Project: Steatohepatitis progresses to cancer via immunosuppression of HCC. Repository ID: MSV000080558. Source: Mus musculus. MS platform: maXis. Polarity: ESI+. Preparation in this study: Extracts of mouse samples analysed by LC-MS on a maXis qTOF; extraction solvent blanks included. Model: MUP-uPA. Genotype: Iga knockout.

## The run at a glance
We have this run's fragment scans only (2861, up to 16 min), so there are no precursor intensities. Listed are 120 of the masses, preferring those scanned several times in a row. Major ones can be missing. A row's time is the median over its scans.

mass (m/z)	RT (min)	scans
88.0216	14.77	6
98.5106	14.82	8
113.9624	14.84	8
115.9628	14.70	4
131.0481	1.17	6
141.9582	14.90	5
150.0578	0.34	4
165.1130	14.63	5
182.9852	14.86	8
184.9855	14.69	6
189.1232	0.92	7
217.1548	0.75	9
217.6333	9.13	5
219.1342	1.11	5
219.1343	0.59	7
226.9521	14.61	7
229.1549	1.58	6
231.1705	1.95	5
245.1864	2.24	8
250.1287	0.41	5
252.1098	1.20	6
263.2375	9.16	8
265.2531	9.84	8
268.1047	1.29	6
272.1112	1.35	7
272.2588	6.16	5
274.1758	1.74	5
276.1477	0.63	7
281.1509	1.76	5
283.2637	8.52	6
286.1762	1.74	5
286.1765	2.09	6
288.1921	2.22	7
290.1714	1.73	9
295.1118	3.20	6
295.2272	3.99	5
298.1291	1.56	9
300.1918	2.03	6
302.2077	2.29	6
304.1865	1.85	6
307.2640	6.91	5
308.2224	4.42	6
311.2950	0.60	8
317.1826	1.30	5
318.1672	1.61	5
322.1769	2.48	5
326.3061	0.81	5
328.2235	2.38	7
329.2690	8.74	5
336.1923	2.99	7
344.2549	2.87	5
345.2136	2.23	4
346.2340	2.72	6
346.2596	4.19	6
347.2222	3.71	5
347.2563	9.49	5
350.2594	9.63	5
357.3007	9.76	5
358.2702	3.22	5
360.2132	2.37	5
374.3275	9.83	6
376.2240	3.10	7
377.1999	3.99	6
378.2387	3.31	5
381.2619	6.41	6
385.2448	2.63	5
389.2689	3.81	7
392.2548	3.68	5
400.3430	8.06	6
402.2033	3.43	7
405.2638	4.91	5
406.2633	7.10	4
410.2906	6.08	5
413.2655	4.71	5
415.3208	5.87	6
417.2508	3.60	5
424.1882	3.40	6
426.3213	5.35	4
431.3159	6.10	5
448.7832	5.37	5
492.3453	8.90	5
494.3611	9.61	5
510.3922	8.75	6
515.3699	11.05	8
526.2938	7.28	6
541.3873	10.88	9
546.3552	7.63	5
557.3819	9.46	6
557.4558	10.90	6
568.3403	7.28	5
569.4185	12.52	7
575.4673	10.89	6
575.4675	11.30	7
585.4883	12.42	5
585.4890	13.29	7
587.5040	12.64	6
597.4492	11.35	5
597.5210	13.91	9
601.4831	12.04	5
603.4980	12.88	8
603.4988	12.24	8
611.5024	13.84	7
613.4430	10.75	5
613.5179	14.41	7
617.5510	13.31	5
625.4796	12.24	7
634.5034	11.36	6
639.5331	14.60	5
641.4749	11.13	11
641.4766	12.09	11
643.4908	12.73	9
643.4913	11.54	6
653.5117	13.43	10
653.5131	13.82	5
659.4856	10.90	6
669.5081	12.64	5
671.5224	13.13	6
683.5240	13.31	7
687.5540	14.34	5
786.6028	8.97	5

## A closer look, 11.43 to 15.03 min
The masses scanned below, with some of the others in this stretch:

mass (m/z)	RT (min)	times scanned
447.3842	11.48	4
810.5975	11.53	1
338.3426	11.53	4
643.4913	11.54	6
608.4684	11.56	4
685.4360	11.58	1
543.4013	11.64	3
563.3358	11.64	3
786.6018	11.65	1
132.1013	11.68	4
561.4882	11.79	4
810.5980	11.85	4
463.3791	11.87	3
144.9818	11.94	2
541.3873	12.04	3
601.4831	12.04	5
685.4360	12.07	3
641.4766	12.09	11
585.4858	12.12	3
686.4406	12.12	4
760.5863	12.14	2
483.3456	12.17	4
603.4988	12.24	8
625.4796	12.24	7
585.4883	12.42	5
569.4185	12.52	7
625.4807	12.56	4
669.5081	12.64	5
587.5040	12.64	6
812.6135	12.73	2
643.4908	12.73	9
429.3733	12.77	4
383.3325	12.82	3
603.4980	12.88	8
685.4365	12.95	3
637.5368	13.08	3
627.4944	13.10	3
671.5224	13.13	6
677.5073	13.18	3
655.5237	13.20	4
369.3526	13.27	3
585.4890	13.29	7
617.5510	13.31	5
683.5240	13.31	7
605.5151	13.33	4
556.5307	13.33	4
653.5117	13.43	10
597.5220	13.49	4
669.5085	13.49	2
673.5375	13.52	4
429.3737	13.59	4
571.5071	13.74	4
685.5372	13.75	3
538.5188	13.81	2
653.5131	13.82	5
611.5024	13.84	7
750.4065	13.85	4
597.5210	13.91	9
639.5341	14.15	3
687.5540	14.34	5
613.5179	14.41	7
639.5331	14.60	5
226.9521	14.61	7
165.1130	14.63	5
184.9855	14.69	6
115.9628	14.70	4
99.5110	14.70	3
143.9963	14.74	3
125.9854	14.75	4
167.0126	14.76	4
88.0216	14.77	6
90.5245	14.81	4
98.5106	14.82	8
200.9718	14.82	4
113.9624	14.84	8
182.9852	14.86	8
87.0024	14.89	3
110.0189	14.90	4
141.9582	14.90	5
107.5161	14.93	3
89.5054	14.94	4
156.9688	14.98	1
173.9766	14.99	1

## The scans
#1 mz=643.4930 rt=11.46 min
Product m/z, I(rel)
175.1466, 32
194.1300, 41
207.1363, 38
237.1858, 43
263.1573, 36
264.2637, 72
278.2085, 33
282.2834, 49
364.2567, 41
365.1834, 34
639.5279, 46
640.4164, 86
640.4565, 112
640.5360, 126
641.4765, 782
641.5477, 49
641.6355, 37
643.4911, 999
Tentative composition C40H67O6+.

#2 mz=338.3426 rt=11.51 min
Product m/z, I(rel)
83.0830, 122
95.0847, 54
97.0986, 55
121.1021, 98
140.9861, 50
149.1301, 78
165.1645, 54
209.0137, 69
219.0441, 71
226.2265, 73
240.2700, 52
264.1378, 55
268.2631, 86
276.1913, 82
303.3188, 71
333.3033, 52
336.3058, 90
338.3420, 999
Ion formula C22H44NO+; adduct and structure open. This scan alone may not settle the call.

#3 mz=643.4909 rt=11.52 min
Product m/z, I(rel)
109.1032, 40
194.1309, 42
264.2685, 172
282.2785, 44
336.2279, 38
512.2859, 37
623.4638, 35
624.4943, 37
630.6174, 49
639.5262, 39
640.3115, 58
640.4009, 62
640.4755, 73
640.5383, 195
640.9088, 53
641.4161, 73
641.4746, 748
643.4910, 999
Tentative composition C38H68NaO6+. This scan alone may not settle the call.

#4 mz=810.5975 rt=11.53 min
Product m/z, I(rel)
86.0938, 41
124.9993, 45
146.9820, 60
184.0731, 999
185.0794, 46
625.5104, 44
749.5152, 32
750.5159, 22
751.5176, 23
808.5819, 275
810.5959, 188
Ion C46H85NO8P+, likely [M+H]+ of C46H84NO8P; structure open. Class: Glycerophospholipids.
Fragment ions: 124.9993 C2H6O4P+ | 184.0731 C5H15NO4P+ | 810.5959 precursor

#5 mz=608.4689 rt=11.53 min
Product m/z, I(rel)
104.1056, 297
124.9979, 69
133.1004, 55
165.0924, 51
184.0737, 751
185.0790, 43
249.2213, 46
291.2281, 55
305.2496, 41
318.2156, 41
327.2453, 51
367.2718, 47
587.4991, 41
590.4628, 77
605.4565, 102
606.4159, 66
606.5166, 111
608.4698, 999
Fragments are those of a lysophosphatidylcholine. Mass fits LPC 24:0, C32H66NO7P, as [M+H]+.
Fragment ions: 104.1056 C5H14NO+ | 133.1004 C10H13+ | 249.2213 C17H29O+

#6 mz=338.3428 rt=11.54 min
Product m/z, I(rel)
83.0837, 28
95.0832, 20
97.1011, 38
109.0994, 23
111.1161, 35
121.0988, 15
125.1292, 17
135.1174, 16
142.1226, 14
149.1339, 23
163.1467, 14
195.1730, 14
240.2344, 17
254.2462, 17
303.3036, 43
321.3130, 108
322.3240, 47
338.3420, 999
Ion C22H44NO+, likely [M+H]+ of C22H43NO; structure open. This scan alone may not settle the call.
Fragment ions: 97.1011 C7H13+ | 111.1161 C8H15+ | 142.1226 C8H16NO+ | 163.1467 C12H19+ | 195.1730 C13H23O+ | 254.2462 C16H32NO+ | 303.3036 C22H39+ | 321.3130 C22H41O+ | 338.3420 precursor

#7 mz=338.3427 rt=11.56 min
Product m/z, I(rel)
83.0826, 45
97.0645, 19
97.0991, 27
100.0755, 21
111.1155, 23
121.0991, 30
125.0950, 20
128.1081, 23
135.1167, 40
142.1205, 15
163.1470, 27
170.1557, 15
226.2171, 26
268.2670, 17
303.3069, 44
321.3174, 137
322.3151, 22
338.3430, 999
Small ions: 135.1167 C10H15+, 100.0755 C5H10NO+, 97.0645 C6H9O+. Formula: undetermined. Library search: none.

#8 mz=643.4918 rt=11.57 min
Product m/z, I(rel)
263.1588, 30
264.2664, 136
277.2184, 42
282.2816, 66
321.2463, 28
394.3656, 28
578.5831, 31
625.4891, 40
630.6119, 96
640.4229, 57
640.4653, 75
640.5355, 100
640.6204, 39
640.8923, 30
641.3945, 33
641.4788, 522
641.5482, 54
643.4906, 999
Tentative composition C38H68NaO6+. This scan alone may not settle the call.

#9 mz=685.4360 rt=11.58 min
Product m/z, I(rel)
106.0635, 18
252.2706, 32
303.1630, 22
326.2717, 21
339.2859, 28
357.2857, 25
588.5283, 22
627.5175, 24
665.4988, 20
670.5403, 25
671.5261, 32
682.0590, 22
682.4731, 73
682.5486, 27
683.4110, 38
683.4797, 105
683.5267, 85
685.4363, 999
Ion formula C42H63NaO4P+; adduct and structure open. This ion alone may not settle the call.

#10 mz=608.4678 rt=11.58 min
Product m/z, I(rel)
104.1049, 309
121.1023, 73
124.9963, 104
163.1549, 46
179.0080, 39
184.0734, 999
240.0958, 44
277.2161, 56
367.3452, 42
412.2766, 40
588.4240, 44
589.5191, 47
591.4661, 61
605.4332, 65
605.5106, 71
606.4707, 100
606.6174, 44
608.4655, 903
Ion C32H67NO7P+, likely [M+H]+ of C32H66NO7P; structure open. Class: Glycerophospholipids.
Fragment ions: 184.0734 C5H15NO4P+ | 277.2161 C18H29O2+ | 608.4655 precursor

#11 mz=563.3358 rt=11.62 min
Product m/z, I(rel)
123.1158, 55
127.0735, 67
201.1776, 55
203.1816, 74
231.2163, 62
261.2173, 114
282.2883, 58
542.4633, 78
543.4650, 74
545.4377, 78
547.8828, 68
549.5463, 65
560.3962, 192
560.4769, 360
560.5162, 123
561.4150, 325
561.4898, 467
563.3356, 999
Small ions: 123.1158 C9H15+. Formula: undetermined. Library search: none.

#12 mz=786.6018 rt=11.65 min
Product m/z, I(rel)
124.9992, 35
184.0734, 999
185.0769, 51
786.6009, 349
phosphatidylcholine; PC 36:2; C44H84NO8P; [M+H]+.
Fragment ions: 184.0734 C5H15NO4P+ | 786.6009 precursor

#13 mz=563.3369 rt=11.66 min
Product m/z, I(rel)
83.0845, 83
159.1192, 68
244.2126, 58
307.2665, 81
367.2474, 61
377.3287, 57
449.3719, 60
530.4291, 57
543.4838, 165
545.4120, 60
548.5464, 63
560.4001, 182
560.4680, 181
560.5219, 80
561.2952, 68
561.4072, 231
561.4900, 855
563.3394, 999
Small ions: 83.0845 C6H11+. Formula: undetermined. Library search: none.

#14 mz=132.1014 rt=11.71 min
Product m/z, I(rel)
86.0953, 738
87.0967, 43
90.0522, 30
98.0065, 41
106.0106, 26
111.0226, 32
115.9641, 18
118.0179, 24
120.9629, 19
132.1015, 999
Ion C6H14NO2+, likely [M+H]+ of C6H13NO2; structure open. Class: Carboxylic acids and derivatives. This scan alone may not settle the call.
Fragment ions: 86.0953 C5H12N+ | 132.1015 precursor
Chance of each structure for C6H13NO2 [M+H]+: Leucine, CC(C)CC(N)C(=O)O (43%) | Isoleucine, CCC(C)C(N)C(=O)O (6%) | something else (51%)

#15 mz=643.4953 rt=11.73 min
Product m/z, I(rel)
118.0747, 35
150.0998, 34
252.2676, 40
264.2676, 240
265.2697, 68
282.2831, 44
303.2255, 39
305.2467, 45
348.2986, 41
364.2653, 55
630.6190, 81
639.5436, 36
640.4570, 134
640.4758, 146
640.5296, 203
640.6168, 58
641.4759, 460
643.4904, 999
Tentative composition C38H68NaO6+. This scan alone may not settle the call.

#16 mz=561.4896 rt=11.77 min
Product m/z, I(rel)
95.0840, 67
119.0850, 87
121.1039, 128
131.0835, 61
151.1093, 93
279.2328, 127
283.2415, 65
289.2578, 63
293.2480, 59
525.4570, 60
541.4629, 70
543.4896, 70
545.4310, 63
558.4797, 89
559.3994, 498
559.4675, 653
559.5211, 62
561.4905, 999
Small ions: 119.0850 C9H11+. Formula: undetermined. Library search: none.

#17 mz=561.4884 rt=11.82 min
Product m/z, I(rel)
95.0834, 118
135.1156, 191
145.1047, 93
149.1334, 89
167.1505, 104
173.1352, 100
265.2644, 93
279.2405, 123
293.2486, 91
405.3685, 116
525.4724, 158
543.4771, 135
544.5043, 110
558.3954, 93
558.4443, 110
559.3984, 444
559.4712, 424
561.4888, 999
Small ions: 135.1156 C10H15+. Formula: undetermined. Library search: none.

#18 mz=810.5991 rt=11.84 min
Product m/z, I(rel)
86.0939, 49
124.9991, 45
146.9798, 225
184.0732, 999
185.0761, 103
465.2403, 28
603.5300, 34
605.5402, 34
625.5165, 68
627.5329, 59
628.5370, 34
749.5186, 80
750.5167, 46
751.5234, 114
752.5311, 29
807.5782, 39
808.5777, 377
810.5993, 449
Ion formula C44H86NNaO8P+; adduct and structure open. Class: Glycerophospholipids.
Fragment ions: 627.5329 C41H71O4+ | 751.5234 C41H77NaO8P+ | 810.5993 precursor

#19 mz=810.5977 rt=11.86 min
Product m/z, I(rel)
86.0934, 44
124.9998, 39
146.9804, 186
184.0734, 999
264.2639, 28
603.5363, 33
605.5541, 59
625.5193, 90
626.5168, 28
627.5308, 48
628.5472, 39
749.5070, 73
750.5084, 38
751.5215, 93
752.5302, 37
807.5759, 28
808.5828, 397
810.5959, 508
Ion formula C44H86NNaO8P+; adduct and structure open. Class: Glycerophospholipids.
Fragment ions: 146.9804 C2H5NaO4P+ | 751.5215 C41H77NaO8P+ | 810.5959 precursor

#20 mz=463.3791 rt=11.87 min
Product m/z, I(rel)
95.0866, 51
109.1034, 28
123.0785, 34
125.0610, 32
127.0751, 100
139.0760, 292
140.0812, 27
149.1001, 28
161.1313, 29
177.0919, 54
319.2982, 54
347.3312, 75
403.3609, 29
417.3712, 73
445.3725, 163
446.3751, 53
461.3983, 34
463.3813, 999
Losses from the precursor: CH2O2 to 417.3712. Small ions: 161.1313 C12H17+, 127.0751 C7H11O2+. Formula: undetermined. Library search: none.

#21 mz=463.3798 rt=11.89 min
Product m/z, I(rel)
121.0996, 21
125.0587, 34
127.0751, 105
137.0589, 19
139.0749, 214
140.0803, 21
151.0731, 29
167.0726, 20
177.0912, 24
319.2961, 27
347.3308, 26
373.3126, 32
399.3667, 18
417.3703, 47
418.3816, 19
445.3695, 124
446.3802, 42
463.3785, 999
Ion formula C29H51O4+; adduct and structure open. This scan alone may not settle the call.
Fragment ions: 125.0587 C7H9O2+ | 127.0751 C7H11O2+ | 137.0589 C8H9O2+ | 139.0749 C8H11O2+ | 347.3308 C24H43O+ | 417.3703 C28H49O2+ | 463.3785 precursor

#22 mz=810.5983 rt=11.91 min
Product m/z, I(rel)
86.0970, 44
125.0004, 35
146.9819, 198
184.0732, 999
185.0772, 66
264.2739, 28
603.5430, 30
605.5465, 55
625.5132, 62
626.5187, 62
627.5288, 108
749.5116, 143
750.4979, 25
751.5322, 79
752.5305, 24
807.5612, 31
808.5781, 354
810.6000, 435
Ion formula C44H86NNaO8P+; adduct and structure open. Class: Glycerophospholipids.
Fragment ions: 86.0970 C5H12N+ | 146.9819 C2H5NaO4P+ | 810.6000 precursor

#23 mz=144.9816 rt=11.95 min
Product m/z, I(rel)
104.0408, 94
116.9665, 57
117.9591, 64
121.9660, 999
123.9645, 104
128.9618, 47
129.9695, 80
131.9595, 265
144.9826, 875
Reads as inorganic or metal-containing ion.

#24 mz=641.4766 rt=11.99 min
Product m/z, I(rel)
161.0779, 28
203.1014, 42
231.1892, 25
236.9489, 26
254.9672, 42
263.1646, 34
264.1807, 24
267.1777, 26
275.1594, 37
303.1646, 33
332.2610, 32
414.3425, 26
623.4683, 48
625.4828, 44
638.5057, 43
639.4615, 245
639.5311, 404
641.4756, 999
Tentative composition C40H65O6+. This scan alone may not settle the call.

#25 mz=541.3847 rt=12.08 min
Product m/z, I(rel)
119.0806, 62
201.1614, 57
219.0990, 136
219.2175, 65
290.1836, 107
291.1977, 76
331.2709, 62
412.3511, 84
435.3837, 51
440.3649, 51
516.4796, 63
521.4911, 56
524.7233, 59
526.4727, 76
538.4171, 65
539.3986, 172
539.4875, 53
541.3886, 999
Small ions: 119.0806 C4H11N2O2+. Formula: undetermined. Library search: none.

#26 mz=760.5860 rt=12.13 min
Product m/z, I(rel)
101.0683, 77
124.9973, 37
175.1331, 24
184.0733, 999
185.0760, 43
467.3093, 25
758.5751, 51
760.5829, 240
Fragments are those of a phosphatidylcholine. Mass fits PC 34:1, C42H82NO8P, as [M+H]+.
Fragment ions: 184.0733 C5H15NO4P+ | 760.5829 precursor

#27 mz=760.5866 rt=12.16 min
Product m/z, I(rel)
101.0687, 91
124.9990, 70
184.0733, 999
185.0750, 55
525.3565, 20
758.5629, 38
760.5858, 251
Fragments are those of a phosphatidylcholine. Mass fits PC 34:1, C42H82NO8P, as [M+H]+. Sum composition; the individual chains are not resolved.
Fragment ions: 124.9990 C2H6O4P+ | 184.0733 C5H15NO4P+ | 760.5858 precursor

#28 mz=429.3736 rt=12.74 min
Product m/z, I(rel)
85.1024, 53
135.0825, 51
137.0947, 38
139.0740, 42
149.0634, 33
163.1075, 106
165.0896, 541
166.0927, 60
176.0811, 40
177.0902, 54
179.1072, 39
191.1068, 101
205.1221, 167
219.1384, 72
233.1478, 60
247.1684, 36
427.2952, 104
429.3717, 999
Ion formula C29H49O2+; adduct and structure open.
Fragment ions: 137.0947 C9H13O+ | 139.0740 C8H11O2+ | 165.0896 C10H13O2+ | 177.0902 C11H13O2+ | 205.1221 C13H17O2+ | 247.1684 C16H23O2+ | 429.3717 precursor

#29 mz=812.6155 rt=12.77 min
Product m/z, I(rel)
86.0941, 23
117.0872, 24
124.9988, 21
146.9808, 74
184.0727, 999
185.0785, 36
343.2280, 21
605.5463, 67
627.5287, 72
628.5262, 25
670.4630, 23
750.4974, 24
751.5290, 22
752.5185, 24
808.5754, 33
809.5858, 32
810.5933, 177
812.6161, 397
Ion C46H87NO8P+, likely [M+H]+ of C46H86NO8P; structure open. Class: Glycerophospholipids.
Fragment ions: 184.0727 C5H15NO4P+ | 605.5463 C39H73O4+ | 627.5287 C41H71O4+ | 812.6161 precursor

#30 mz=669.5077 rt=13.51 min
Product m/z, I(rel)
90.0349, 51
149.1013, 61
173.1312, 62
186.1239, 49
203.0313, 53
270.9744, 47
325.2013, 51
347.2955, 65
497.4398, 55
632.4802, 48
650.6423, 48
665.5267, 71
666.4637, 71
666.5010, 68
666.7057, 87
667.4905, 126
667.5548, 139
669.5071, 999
Tentative composition C42H69O6+. This scan alone may not settle the call.

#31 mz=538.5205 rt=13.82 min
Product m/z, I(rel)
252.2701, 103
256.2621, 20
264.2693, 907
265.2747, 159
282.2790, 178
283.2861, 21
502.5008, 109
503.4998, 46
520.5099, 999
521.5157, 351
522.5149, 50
ceramide; Cer 18:1;O2/16:0; C34H67NO3; [M+H]+.
Fragment ions: 282.2790 C18H36NO+

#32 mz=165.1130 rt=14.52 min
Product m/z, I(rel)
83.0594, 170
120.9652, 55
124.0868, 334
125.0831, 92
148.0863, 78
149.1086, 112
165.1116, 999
Ion formula C8H13N4+; adduct and structure open.
Fragment ions: 83.0594 C4H7N2+ | 124.0868 C6H10N3+ | 148.0863 C8H10N3+ | 165.1116 precursor

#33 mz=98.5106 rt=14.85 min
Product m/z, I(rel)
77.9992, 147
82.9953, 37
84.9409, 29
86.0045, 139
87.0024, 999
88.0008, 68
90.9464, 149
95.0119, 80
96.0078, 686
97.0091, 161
Formula: undetermined. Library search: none.

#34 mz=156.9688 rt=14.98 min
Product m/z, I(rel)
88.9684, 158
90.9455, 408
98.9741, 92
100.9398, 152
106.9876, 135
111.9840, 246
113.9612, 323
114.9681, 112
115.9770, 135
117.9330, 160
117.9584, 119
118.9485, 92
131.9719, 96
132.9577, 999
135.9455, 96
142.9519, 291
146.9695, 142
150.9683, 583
Reads as inorganic or metal-containing ion.

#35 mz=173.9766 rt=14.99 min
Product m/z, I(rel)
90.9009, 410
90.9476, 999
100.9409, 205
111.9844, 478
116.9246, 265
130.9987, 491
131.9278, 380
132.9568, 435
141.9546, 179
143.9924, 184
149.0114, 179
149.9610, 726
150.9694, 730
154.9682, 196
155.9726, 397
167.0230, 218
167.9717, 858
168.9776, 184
Reads as inorganic or metal-containing ion.

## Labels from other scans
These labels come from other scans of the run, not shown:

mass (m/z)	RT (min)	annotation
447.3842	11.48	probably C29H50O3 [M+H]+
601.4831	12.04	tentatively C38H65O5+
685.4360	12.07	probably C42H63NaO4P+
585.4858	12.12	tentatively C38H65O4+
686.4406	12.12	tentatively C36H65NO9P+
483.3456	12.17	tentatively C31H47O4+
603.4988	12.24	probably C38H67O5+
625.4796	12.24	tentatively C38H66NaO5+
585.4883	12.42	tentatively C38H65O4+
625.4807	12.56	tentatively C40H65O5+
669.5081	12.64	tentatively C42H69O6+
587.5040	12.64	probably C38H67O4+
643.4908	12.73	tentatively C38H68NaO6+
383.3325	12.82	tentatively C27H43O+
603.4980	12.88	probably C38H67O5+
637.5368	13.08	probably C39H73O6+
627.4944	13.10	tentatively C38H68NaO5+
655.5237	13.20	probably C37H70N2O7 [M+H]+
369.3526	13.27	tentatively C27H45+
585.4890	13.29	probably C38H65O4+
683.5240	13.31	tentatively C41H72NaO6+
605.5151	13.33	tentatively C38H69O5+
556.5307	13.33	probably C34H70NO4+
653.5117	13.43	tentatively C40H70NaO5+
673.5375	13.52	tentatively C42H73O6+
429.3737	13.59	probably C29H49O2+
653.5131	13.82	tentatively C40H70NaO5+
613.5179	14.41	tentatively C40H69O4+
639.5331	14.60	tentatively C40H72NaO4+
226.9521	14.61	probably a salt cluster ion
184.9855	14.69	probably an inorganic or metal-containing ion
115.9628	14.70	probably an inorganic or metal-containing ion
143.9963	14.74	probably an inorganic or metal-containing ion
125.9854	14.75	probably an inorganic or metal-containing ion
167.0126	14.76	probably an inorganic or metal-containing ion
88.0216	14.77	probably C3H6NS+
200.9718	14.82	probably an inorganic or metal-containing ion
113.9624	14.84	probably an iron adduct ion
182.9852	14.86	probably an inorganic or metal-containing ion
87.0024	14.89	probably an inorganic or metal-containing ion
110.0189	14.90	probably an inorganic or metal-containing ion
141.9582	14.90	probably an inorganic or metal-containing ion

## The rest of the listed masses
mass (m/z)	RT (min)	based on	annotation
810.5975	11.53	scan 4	probably C46H84NO8P [M+H]+
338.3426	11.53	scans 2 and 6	probably C22H43NO [M+H]+
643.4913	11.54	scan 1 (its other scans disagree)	tentatively C40H67O6+
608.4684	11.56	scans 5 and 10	LPC 24:0, C32H66NO7P [M+H]+
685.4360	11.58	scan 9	probably C42H63NaO4P+
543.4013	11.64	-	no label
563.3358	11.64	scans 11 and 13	no label
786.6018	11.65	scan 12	PC 36:2, C44H84NO8P [M+H]+
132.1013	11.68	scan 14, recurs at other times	probably C6H13NO2 [M+H]+ (perhaps background, or a peak's tail)
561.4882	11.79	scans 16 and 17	no label
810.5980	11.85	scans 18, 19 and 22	C44H86NNaO8P+
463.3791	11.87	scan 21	probably C29H51O4+
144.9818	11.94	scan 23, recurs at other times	probably an inorganic or metal-containing ion (perhaps background, or a peak's tail)
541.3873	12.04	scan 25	no label
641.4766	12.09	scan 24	tentatively C40H65O6+
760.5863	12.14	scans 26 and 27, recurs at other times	PC 34:1, C42H82NO8P [M+H]+ (perhaps background, or a peak's tail)
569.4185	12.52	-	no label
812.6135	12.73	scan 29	probably C46H86NO8P [M+H]+
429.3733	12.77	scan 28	C29H49O2+
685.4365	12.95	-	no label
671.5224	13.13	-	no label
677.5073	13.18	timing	probably [M+Na]+ of the molecule that gives 655.5237 (C37H70N2O7)
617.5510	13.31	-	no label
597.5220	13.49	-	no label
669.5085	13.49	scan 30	tentatively C42H69O6+
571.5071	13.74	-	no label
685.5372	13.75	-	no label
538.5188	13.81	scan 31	Cer 18:1;O2/16:0, C34H67NO3 [M+H]+
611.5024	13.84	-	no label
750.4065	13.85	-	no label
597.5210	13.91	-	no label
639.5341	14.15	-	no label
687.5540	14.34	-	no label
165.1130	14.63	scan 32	C8H13N4+
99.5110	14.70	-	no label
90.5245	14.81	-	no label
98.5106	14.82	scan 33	no label
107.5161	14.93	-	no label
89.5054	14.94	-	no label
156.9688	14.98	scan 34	probably an inorganic or metal-containing ion
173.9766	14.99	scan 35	probably an inorganic or metal-containing ion

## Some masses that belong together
- At 13.20 min, 2 masses probably come from one molecule, C37H70N2O7: 655.5237 [M+H]+ and 677.5073 [M+Na]+.